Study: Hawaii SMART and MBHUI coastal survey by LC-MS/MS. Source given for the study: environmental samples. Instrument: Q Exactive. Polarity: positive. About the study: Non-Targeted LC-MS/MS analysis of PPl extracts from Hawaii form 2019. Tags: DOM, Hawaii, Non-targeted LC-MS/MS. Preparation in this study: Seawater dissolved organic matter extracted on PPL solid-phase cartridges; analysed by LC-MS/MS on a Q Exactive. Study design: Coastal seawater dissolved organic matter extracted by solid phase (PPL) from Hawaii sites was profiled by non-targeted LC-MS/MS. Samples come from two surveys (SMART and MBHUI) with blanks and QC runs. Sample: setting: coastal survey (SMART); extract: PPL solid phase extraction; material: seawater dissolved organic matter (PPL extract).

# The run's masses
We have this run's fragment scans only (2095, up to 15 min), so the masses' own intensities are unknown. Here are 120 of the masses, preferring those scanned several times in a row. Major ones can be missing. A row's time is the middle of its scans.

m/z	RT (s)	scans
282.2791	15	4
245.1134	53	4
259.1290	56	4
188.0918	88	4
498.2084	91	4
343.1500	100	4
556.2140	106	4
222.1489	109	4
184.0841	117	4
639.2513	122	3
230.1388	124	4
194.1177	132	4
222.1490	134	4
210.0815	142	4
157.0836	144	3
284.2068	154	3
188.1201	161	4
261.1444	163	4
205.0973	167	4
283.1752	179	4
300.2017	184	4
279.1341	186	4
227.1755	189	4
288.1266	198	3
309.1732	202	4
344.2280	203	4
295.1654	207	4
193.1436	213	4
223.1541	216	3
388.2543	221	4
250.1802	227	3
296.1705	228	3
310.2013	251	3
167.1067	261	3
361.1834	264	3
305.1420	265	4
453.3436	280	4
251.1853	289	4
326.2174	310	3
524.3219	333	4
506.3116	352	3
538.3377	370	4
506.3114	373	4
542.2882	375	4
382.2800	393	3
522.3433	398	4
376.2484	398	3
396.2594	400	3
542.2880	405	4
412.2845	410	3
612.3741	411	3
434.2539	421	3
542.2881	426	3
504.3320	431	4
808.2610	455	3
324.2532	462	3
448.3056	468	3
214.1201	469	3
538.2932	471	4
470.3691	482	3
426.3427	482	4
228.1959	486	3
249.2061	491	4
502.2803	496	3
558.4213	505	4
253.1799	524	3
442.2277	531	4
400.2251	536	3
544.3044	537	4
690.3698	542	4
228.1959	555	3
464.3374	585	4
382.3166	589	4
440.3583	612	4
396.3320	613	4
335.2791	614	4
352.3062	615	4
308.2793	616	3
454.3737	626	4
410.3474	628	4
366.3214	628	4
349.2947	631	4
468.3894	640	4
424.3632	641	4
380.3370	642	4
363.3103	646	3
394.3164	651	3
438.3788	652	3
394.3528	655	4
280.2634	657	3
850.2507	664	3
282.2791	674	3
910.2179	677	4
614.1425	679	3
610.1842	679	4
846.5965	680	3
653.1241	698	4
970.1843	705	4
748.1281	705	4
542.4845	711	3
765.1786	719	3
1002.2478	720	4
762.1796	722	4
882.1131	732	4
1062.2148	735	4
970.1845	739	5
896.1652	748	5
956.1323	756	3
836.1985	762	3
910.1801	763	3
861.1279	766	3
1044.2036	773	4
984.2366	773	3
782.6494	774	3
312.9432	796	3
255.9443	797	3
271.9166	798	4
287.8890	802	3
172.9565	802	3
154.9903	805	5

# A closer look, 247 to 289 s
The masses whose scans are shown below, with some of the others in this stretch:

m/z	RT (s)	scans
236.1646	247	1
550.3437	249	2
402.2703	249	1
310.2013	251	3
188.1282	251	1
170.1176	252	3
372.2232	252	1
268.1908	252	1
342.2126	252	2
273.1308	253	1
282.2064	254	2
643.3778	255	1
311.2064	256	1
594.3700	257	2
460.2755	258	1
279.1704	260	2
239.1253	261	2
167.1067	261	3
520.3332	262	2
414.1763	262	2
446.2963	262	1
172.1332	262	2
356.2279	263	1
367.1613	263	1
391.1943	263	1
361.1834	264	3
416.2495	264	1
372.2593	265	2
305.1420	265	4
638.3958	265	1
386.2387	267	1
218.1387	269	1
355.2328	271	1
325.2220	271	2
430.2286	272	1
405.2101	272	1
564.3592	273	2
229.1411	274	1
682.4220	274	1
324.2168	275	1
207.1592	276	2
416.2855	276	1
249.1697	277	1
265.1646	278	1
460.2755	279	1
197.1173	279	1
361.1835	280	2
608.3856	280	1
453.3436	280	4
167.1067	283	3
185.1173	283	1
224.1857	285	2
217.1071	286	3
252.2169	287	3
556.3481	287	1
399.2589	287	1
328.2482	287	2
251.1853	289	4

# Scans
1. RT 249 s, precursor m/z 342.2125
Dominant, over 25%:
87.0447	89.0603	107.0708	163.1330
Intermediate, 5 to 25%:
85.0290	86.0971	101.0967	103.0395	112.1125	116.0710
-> Ion C14H32NO8+, likely [M+NH4]+ of C14H28O8; structure open. Estimated probability 0.97.
Candidates for C14H28O8 [M+NH4]+, with the chance of each:
  43% CCCCOCCOCCOC1OC(CO)C(O)C(O)C1O
  57% none of these
Annotated peaks:
  163.1330 = C8H19O3+
  107.0708 = C4H11O3+
  103.0395 = C4H7O3+
  101.0967 = C6H13O+
  89.0603 = C4H9O2+
  87.0447 = C4H7O2+
  85.0290 = C4H5O2+

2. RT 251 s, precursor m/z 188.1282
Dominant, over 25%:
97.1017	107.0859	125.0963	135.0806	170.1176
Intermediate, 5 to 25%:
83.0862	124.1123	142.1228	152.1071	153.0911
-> Tentatively 9-amino-9-oxononanoic acid, NC(=O)CCCCCCCC(=O)O (C9H17NO3, [M+H]+). Estimated probability 0.53. Likely class: Fatty Acyls.
Candidates for C9H17NO3 [M+H]+, with the chance of each:
  53% 9-amino-9-oxononanoic acid, NC(=O)CCCCCCCC(=O)O
  7% 8-amino-7-oxononanoic acid, CC(N)C(=O)CCCCCC(=O)O
  5% 8-amino-2-methyl-8-oxooctanoic acid, CC(CCCCCC(N)=O)C(=O)O
  35% none of these
Annotated peaks:
  170.1176 = C9H16NO2+ loss of H2O
  153.0911 = C9H13O2+ loss of H2O + NH3
  152.1071 = C9H14NO+ loss of 2 H2O
  142.1228 = C8H16NO+ loss of CH2O2
  135.0806 = C9H11O+ loss of 2 H2O + NH3
  125.0963 = C8H13O+ loss of CH5NO2
  124.1123 = C8H14N+ loss of CH2O2 + H2O
  107.0859 = C8H11+
  97.1017 = C7H13+ loss of C2H5NO3
  83.0862 = C6H11+

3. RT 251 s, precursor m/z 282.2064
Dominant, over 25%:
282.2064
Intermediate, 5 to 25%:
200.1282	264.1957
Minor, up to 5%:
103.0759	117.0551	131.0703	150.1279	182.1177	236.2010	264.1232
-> Ion formula C16H28NO3+; adduct and structure open. Estimated probability 0.99.
Annotated peaks:
  282.2064 = C16H28NO3+ precursor
  264.1957 = C16H26NO2+ loss of H2O
  236.2010 = C15H26NO+ loss of CH2O2
  200.1282 = C10H18NO3+ loss of C6H10
  182.1177 = C10H16NO2+
  150.1279 = C10H16N+
  131.0703 = C6H11O3+
  117.0551 = C5H9O3+
  103.0759 = C5H11O2+

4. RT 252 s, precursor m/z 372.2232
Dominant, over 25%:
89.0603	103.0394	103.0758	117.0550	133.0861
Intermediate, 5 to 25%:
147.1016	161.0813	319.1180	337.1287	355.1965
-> [M+NH4]+ of C15H30O9; a weak lead is COC(=O)COCCOCCOCCOCCOCCOCCO or something close to it. Estimated probability 0.51. Likely class: Carboxylic acids and derivatives.
Candidates for C15H30O9 [M+NH4]+, with the chance of each:
  16% COC(=O)COCCOCCOCCOCCOCCOCCO
  4% O=C(O)CCOCCOCCOCCOCCOCCOCCO
  80% none of these
Annotated peaks:
  355.1965 = C15H31O9+ loss of NH3
  161.0813 = C7H13O4+
  147.1016 = C7H15O3+
  133.0861 = C6H13O3+
  117.0550 = C5H9O3+
  103.0758 = C5H11O2+
  103.0394 = C4H7O3+
  89.0603 = C4H9O2+

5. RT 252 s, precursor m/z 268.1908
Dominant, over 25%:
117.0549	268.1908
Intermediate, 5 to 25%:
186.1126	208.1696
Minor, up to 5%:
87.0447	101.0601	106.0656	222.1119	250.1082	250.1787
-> Ion formula C15H26NO3+; adduct and structure open. Estimated probability 0.99.
Annotated peaks:
  268.1908 = C15H26NO3+ precursor
  208.1696 = C13H22NO+ loss of C2H4O2
  186.1126 = C9H16NO3+ loss of C6H10
  117.0549 = C5H9O3+
  106.0656 = C7H8N+
  101.0601 = C5H9O2+
  87.0447 = C4H7O2+

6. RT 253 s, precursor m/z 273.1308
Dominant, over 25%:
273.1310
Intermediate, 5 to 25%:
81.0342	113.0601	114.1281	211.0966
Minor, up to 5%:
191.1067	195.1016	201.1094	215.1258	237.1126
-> Ion formula probably C11H22NaO6+. Estimated probability 0.59.
Annotated peaks:
  273.1310 = C11H22NaO6+ precursor
  215.1258 = C9H20NaO4+ loss of C2H2O2
  201.1094 = C8H18NaO4+ loss of C3H4O2
  195.1016 = C11H15O3+
  113.0601 = C6H9O2+
  81.0342 = C5H5O+

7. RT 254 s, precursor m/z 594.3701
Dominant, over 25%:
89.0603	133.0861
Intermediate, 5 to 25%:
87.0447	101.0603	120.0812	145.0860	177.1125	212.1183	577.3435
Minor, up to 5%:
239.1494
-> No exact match. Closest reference: dodecaethylene glycol, OCCOCCOCCOCCOCCOCCOCCOCCOCCOCCOCCOCCO ([M+NH4]+ 564.3590), shifted by +30.0106 (+CH2O). That gives C25H52O14 ([M+NH4]+). Treat the relationship as a lead only.
Annotated peaks:
  577.3435 = C25H53O14+ loss of NH3
  177.1125 = C8H17O4+
  133.0861 = C6H13O3+
  120.0812 = C8H10N+
  89.0603 = C4H9O2+
  87.0447 = C4H7O2+

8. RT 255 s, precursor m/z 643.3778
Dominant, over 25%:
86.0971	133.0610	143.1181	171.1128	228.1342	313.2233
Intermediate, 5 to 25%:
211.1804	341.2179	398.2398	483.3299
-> Ion C28H51N8O9+, likely [M+H]+ of C28H50N8O9; structure open. Estimated probability 1.00. Likely class: Carboxylic acids and derivatives.
Annotated peaks:
  341.2179 = C15H33O8+
  313.2233 = C15H29N4O3+
  228.1342 = C10H18N3O3+
  211.1804 = C12H23N2O+
  171.1128 = C8H15N2O2+
  143.1181 = C7H15N2O+
  133.0610 = C4H9N2O3+
  86.0971 = C5H12N+

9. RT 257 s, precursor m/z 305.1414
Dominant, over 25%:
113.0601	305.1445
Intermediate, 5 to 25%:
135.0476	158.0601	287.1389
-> Small ions: 158.0601 C10H8NO+, 113.0601 C6H9O2+. Tentative formulas, best first: C14H25O5S+ 0.36.

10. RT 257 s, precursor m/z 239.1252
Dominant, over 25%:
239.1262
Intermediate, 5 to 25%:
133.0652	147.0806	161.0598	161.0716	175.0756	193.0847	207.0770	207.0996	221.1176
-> Ion C11H20NaO4+, likely [M+Na]+ of C11H20O4; structure open. Estimated probability 0.95.
Annotated peaks:
  239.1262 = C11H20NaO4+ precursor
  207.0996 = C10H16NaO3+ loss of CH4O
  193.0847 = C9H14NaO3+ loss of C2H6O
  147.0806 = C10H11O+
  133.0652 = C9H9O+

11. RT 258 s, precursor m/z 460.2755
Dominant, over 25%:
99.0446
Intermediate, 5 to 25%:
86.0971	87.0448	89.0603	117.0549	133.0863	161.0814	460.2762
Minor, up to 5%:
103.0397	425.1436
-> Ion C19H42NO11+, likely [M+NH4]+ of C19H38O11; structure open. Estimated probability 0.85.
Annotated peaks:
  460.2762 = C19H42NO11+ precursor
  161.0814 = C7H13O4+
  133.0863 = C6H13O3+
  117.0549 = C5H9O3+
  103.0397 = C4H7O3+
  99.0446 = C5H7O2+
  89.0603 = C4H9O2+
  87.0448 = C4H7O2+

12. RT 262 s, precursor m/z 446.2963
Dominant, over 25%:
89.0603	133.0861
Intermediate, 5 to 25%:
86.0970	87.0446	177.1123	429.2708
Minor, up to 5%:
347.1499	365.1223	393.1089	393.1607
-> Ion C19H44NO10+, likely [M+NH4]+ of C19H40O10; structure open. Estimated probability 0.98. Likely class: Organooxygen compounds.
Candidates for C19H40O10 [M+NH4]+, with the chance of each:
  12% nonaethylene glycol monomethyl ether, COCCOCCOCCOCCOCCOCCOCCOCCOCCO
  3% CC(O)COCCOCCOCCOCCOCCOCCOCCOCCO
  85% none of these
Annotated peaks:
  429.2708 = C19H41O10+ loss of NH3
  177.1123 = C8H17O4+
  133.0861 = C6H13O3+
  89.0603 = C4H9O2+
  87.0446 = C4H7O2+

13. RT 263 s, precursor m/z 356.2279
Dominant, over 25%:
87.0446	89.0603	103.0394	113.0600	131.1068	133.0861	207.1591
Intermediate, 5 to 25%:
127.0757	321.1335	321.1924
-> Ion C15H34NO8+, likely [M+NH4]+ of C15H30O8; structure open. Estimated probability 0.94.
Annotated peaks:
  321.1924 = C15H29O7+ loss of H2O + NH3
  207.1591 = C10H23O4+
  133.0861 = C6H13O3+
  131.1068 = C7H15O2+
  127.0757 = C7H11O2+
  113.0600 = C6H9O2+
  103.0394 = C4H7O3+
  89.0603 = C4H9O2+
  87.0446 = C4H7O2+

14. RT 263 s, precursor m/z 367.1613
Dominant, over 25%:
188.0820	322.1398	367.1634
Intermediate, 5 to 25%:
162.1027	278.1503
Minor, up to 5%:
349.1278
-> Ion formula probably C16H23N4O6+. Estimated probability 0.76.
Annotated peaks:
  367.1634 = C16H23N4O6+ precursor
  322.1398 = C15H20N3O5+ loss of CH3NO
  278.1503 = C14H20N3O3+ loss of C2H3NO3
  188.0820 = C10H10N3O+
  162.1027 = C9H12N3+

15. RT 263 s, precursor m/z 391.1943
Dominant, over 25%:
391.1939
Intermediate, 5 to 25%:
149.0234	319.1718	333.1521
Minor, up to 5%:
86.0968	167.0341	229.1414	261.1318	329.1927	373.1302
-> Neutral losses: C6H10O5 to 229.1414. Small ions: 86.0968 C5H12N+.

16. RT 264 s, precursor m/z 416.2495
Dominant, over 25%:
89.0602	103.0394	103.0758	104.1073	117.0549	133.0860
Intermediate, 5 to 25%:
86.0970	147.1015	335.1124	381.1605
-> Ion formula C17H38NO10+; adduct and structure open. Estimated probability 0.95.
Annotated peaks:
  147.1015 = C7H15O3+
  133.0860 = C6H13O3+
  117.0549 = C5H9O3+
  103.0758 = C5H11O2+
  103.0394 = C4H7O3+
  89.0602 = C4H9O2+

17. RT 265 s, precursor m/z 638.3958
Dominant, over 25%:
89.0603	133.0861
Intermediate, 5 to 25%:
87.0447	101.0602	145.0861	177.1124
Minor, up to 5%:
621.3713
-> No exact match. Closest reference: HO-PEG13-OH, OCCOCCOCCOCCOCCOCCOCCOCCOCCOCCOCCOCCOCCO ([M+NH4]+ 608.3852), shifted by +30.0106 (+CH2O). So [M+NH4]+ of C27H56O15. Treat the relationship as a lead only.
Annotated peaks:
  177.1124 = C8H17O4+
  133.0861 = C6H13O3+
  89.0603 = C4H9O2+
  87.0447 = C4H7O2+

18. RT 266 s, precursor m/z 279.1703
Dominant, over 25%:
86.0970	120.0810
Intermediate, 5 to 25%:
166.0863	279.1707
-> [M+H]+ of C15H22N2O3; a weak lead is H-Leu-Phe-OH, CC(C)CC(N)C(=O)NC(Cc1ccccc1)C(=O)O or something close to it. Estimated probability 0.53. Likely class: Carboxylic acids and derivatives.
Annotated peaks:
  279.1707 = C15H23N2O3+ precursor
  166.0863 = C9H12NO2+
  120.0810 = C8H10N+
  86.0970 = C5H12N+

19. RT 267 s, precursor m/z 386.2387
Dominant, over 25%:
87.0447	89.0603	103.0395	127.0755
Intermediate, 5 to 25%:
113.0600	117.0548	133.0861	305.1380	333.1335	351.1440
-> Ion C16H36NO9+, likely [M+NH4]+ of C16H32O9; structure open. Estimated probability 0.96.
Annotated peaks:
  133.0861 = C6H13O3+
  127.0755 = C7H11O2+
  117.0548 = C5H9O3+
  113.0600 = C6H9O2+
  103.0395 = C4H7O3+
  89.0603 = C4H9O2+
  87.0447 = C4H7O2+

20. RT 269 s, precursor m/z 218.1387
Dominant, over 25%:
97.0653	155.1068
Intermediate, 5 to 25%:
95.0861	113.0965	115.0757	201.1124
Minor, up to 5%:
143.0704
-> Ion formula C10H20NO4+; adduct and structure open. Estimated probability 1.00.
Annotated peaks:
  201.1124 = C10H17O4+ loss of NH3
  155.1068 = C9H15O2+ loss of CH5NO2
  143.0704 = C7H11O3+ loss of C3H9NO
  115.0757 = C6H11O2+
  113.0965 = C7H13O+
  97.0653 = C6H9O+
  95.0861 = C7H11+

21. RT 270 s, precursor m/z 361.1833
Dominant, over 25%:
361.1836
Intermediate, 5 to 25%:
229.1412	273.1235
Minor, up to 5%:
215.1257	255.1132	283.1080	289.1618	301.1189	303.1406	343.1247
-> Elutes with scan 13, and together they fit one molecule, C15H30O8, as [M+NH4]+ there and [M+Na]+ here. So this ion is probably C15H30NaO8+.

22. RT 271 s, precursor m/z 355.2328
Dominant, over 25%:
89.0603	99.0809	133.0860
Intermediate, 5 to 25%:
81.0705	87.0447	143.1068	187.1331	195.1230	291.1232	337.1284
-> Ion formula C16H35O8+; adduct and structure open. Estimated probability 0.99.
Annotated peaks:
  195.1230 = C8H19O5+
  187.1331 = C10H19O3+
  143.1068 = C8H15O2+
  133.0860 = C6H13O3+
  99.0809 = C6H11O+
  89.0603 = C4H9O2+
  87.0447 = C4H7O2+
  81.0705 = C6H9+

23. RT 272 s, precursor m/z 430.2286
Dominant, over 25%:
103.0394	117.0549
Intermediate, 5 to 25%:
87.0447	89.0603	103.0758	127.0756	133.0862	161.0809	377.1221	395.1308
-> Ion C17H36NO11+, likely [M+NH4]+ of C17H32O11; structure open. Estimated probability 0.97. Likely class: Carboxylic acids and derivatives.
Candidates for C17H32O11 [M+NH4]+, with the chance of each:
  44% COC(=O)COCCOCCOCCOCCOCCOCCOCC(=O)O
  56% none of these
Annotated peaks:
  161.0809 = C7H13O4+
  133.0862 = C6H13O3+
  127.0756 = C7H11O2+
  117.0549 = C5H9O3+
  103.0758 = C5H11O2+
  103.0394 = C4H7O3+
  89.0603 = C4H9O2+
  87.0447 = C4H7O2+

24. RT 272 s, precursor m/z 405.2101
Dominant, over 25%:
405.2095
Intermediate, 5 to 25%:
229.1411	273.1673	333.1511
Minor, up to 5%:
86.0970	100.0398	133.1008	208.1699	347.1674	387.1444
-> Neutral losses: C5H8O4 to 273.1673. Small ions: 100.0398 C4H6NO2+, 86.0970 C5H12N+.

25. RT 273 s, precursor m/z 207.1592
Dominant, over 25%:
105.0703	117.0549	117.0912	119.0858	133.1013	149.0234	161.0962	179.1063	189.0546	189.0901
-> Ion formula C10H23O4+; adduct and structure open. This scan alone may not settle the call.

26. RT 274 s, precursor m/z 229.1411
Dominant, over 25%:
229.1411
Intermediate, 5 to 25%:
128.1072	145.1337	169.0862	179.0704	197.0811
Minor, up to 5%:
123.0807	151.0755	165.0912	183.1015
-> Ion formula C10H22NaO4+; adduct and structure open. Another ion of the same compound would help confirm this.

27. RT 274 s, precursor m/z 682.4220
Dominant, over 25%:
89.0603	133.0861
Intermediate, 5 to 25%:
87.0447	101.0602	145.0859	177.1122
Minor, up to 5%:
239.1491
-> Ion C29H64NO16+, likely [M+NH4]+ of C29H60O16; structure open. Estimated probability 0.79.
Candidates for C29H60O16 [M+NH4]+, with the chance of each:
  9% OCCOCCOCCOCCOCCOCCOCCOCC(O)COCCOCCOCCOCCOCCOCCO (in silico)
  5% COC(O)COCCOCCOCCOCCOCCOCCOCCOCCOCCOCCOCCOCCOCCO
  3% OCCOCCOCCOCCOCCOCCOCC(O)CC(O)COCCOCCOCCOCCOCCOCCO (in silico)
  83% none of these
Annotated peaks:
  239.1491 = C10H23O6+
  177.1122 = C8H17O4+
  145.0859 = C7H13O3+
  133.0861 = C6H13O3+
  101.0602 = C5H9O2+
  89.0603 = C4H9O2+
  87.0447 = C4H7O2+

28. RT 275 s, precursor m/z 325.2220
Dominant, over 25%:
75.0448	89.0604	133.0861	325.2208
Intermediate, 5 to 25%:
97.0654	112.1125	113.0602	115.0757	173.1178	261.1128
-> Small ions: 133.0861 C6H13O3+, 115.0757 C6H11O2+, 113.0602 C6H9O2+, 112.1125 C7H14N+, 97.0654 C6H9O+, 89.0604 C4H9O2+.

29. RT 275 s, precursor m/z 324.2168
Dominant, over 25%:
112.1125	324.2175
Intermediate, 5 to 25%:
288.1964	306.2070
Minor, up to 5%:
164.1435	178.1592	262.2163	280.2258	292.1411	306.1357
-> Ion formula C18H30NO4+; adduct and structure open. Estimated probability 0.99.
Annotated peaks:
  324.2175 = C18H30NO4+ precursor
  306.2070 = C18H28NO3+ loss of H2O
  288.1964 = C18H26NO2+ loss of 2 H2O
  262.2163 = C17H28NO+ loss of CH2O3
  178.1592 = C12H20N+
  164.1435 = C11H18N+
  112.1125 = C7H14N+

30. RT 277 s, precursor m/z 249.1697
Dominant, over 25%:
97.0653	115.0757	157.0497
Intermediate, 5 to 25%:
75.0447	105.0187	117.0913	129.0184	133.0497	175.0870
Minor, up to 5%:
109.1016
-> Ion C12H25O5+, likely [M+H]+ of C12H24O5; structure open. Estimated probability 0.95.
Annotated peaks:
  133.0497 = C5H9O4+
  117.0913 = C6H13O2+
  115.0757 = C6H11O2+
  109.1016 = C8H13+
  105.0187 = C3H5O4+
  97.0653 = C6H9O+
  75.0447 = C3H7O2+

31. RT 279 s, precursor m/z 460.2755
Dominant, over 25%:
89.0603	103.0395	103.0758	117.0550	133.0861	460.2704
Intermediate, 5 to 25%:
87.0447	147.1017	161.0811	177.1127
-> Small ions: 161.0811 C7H13O4+, 147.1017 C7H15O3+, 133.0861 C6H13O3+, 117.0550 C5H9O3+, 103.0758 C5H11O2+, 103.0395 C4H7O3+, 89.0603 C4H9O2+, 87.0447 C4H7O2+. Tentative formulas, best first: C19H42NO11+ 0.40.

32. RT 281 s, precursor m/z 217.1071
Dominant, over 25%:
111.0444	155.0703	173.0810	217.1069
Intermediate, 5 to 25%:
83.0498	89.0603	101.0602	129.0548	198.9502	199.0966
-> Ion formula C10H17O5+; adduct and structure open. Estimated probability 0.99.
Annotated peaks:
  217.1069 = C10H17O5+ precursor
  199.0966 = C10H15O4+ loss of H2O
  173.0810 = C8H13O4+ loss of C2H4O
  155.0703 = C8H11O3+ loss of C2H6O2
  129.0548 = C6H9O3+ loss of C4H8O2
  111.0444 = C6H7O2+
  101.0602 = C5H9O2+
  89.0603 = C4H9O2+
  83.0498 = C5H7O+

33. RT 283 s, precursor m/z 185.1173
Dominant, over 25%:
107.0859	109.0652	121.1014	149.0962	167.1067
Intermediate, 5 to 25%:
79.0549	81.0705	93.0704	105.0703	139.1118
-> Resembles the [M+H]+ spectrum of Loliolide (CC1(C)CC(O)CC2(C)OC(=O)C=C12, m/z 197.1172); the precursor differs by -C. Formula C10H16O3, [M+H]+. The formula is firmer than the structure.
Annotated peaks:
  167.1067 = C10H15O2+ loss of H2O
  149.0962 = C10H13O+ loss of 2 H2O
  139.1118 = C9H15O+ loss of CH2O2
  121.1014 = C9H13+ loss of CH2O2 + H2O
  109.0652 = C7H9O+ loss of C3H8O2
  107.0859 = C8H11+ loss of C2H6O3
  105.0703 = C8H9+
  93.0704 = C7H9+ loss of C3H8O3
  81.0705 = C6H9+
  79.0549 = C6H7+

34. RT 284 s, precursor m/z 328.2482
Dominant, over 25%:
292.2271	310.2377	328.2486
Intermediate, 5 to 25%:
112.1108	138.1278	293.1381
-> Ion C18H34NO4+, likely [M+H]+ of C18H33NO4; structure open. Estimated probability 0.83.
Annotated peaks:
  328.2486 = C18H34NO4+ precursor
  310.2377 = C18H32NO3+ loss of H2O
  292.2271 = C18H30NO2+ loss of 2 H2O
  138.1278 = C9H16N+

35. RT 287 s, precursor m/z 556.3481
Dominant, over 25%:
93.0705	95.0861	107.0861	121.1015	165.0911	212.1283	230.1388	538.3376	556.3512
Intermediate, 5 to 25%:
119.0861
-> Ion formula C29H50NO9+; adduct and structure open. Estimated probability 0.97.
Annotated peaks:
  556.3512 = C29H50NO9+ precursor
  538.3376 = C29H48NO8+ loss of H2O
  230.1388 = C11H20NO4+
  212.1283 = C11H18NO3+
  165.0911 = C10H13O2+
  121.1015 = C9H13+
  119.0861 = C9H11+
  107.0861 = C8H11+
  95.0861 = C7H11+
  93.0705 = C7H9+

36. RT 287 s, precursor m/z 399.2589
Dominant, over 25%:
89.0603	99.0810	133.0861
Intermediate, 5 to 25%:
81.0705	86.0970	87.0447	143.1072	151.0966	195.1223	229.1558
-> Ion C18H39O9+, likely [M+H]+ of C18H38O9; structure open. Estimated probability 0.94.
Annotated peaks:
  195.1223 = C8H19O5+
  151.0966 = C6H15O4+
  143.1072 = C8H15O2+
  133.0861 = C6H13O3+
  99.0810 = C6H11O+
  89.0603 = C4H9O2+
  87.0447 = C4H7O2+
  81.0705 = C6H9+

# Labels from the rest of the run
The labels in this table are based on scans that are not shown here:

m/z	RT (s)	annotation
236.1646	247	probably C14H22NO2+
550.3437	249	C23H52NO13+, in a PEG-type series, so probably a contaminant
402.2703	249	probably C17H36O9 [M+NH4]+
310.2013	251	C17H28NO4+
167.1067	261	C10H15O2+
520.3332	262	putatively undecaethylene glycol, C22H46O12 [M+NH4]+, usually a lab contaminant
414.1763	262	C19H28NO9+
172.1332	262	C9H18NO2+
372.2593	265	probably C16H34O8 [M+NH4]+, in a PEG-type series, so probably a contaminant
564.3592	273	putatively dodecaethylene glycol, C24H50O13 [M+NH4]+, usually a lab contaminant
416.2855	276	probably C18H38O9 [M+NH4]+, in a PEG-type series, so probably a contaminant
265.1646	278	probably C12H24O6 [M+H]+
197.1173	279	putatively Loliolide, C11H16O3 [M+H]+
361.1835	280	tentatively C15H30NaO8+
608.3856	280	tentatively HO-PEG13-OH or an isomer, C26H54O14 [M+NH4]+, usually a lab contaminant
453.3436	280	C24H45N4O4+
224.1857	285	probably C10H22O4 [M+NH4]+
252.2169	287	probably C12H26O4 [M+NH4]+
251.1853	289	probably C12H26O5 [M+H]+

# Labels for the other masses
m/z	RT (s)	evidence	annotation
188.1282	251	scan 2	tentatively 9-amino-9-oxononanoic acid, C9H17NO3 [M+H]+
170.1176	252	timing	probably [M+H-H2O]+ of the molecule that gives 188.1282 (tentatively 9-amino-9-oxononanoic acid)
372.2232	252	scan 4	tentatively COC(=O)COCCOCCOCCOCCOCCOCCO or an isomer, C15H30O9 [M+NH4]+, usually a lab contaminant
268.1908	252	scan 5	C15H26NO3+
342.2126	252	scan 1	probably C14H28O8 [M+NH4]+
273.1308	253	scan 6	tentatively C11H22NaO6+
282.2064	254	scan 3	C16H28NO3+
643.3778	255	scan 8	probably C28H50N8O9 [M+H]+
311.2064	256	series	probably an ethoxylated polymer, in a series with steps of C2H4O
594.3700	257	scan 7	probably C25H52O14 [M+NH4]+, in a PEG-type series, so probably a contaminant
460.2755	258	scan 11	probably C19H38O11 [M+NH4]+
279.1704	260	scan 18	tentatively H-Leu-Phe-OH or an isomer, C15H22N2O3 [M+H]+
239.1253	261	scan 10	probably C11H20O4 [M+Na]+
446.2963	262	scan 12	probably C19H40O10 [M+NH4]+
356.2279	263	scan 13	probably C15H30O8 [M+NH4]+
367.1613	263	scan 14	tentatively C16H23N4O6+
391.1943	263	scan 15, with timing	probably [M+Na]+ of the molecule that gives 386.2387 (C16H32O9)
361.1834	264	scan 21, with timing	probably [M+Na]+ of the molecule that gives 356.2279 (C15H30O8)
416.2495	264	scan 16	C17H38NO10+
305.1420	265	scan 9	no label
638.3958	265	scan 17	probably C27H56O15 [M+NH4]+, in a PEG-type series, so probably a contaminant
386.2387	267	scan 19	probably C16H32O9 [M+NH4]+
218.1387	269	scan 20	C10H20NO4+
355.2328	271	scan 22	C16H35O8+, in a PEG-type series, so probably a contaminant
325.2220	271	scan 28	no label
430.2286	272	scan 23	probably C17H32O11 [M+NH4]+
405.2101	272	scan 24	no label
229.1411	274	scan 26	probably C10H22NaO4+
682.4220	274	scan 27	probably C29H60O16 [M+NH4]+, in a PEG-type series, so probably a contaminant
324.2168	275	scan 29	C18H30NO4+
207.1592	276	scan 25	probably C10H23O4+
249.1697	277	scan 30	probably C12H24O5 [M+H]+
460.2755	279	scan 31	no label
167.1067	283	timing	probably [M+H-H2O]+ of the molecule that gives 185.1173 (C10H16O3)
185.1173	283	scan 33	probably C10H16O3 [M+H]+
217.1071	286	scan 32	C10H17O5+
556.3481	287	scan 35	C29H50NO9+
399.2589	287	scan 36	probably C18H38O9 [M+H]+, in a PEG-type series, so probably a contaminant
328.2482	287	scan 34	probably C18H33NO4 [M+H]+

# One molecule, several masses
- At 251 s, 2 masses probably come from one molecule, tentatively 9-amino-9-oxononanoic acid (C9H17NO3): 188.1282 [M+H]+ and 170.1176 [M+H-H2O]+.
- At 263 s, 2 masses probably come from one molecule, C15H30O8: 356.2279 [M+NH4]+ and 361.1834 [M+Na]+.
- At 267 s, 2 masses probably come from one molecule, C16H32O9: 386.2387 [M+NH4]+ and 391.1943 [M+Na]+.
- At 283 s, 2 masses probably come from one molecule, C10H16O3: 185.1173 [M+H]+ and 167.1067 [M+H-H2O]+.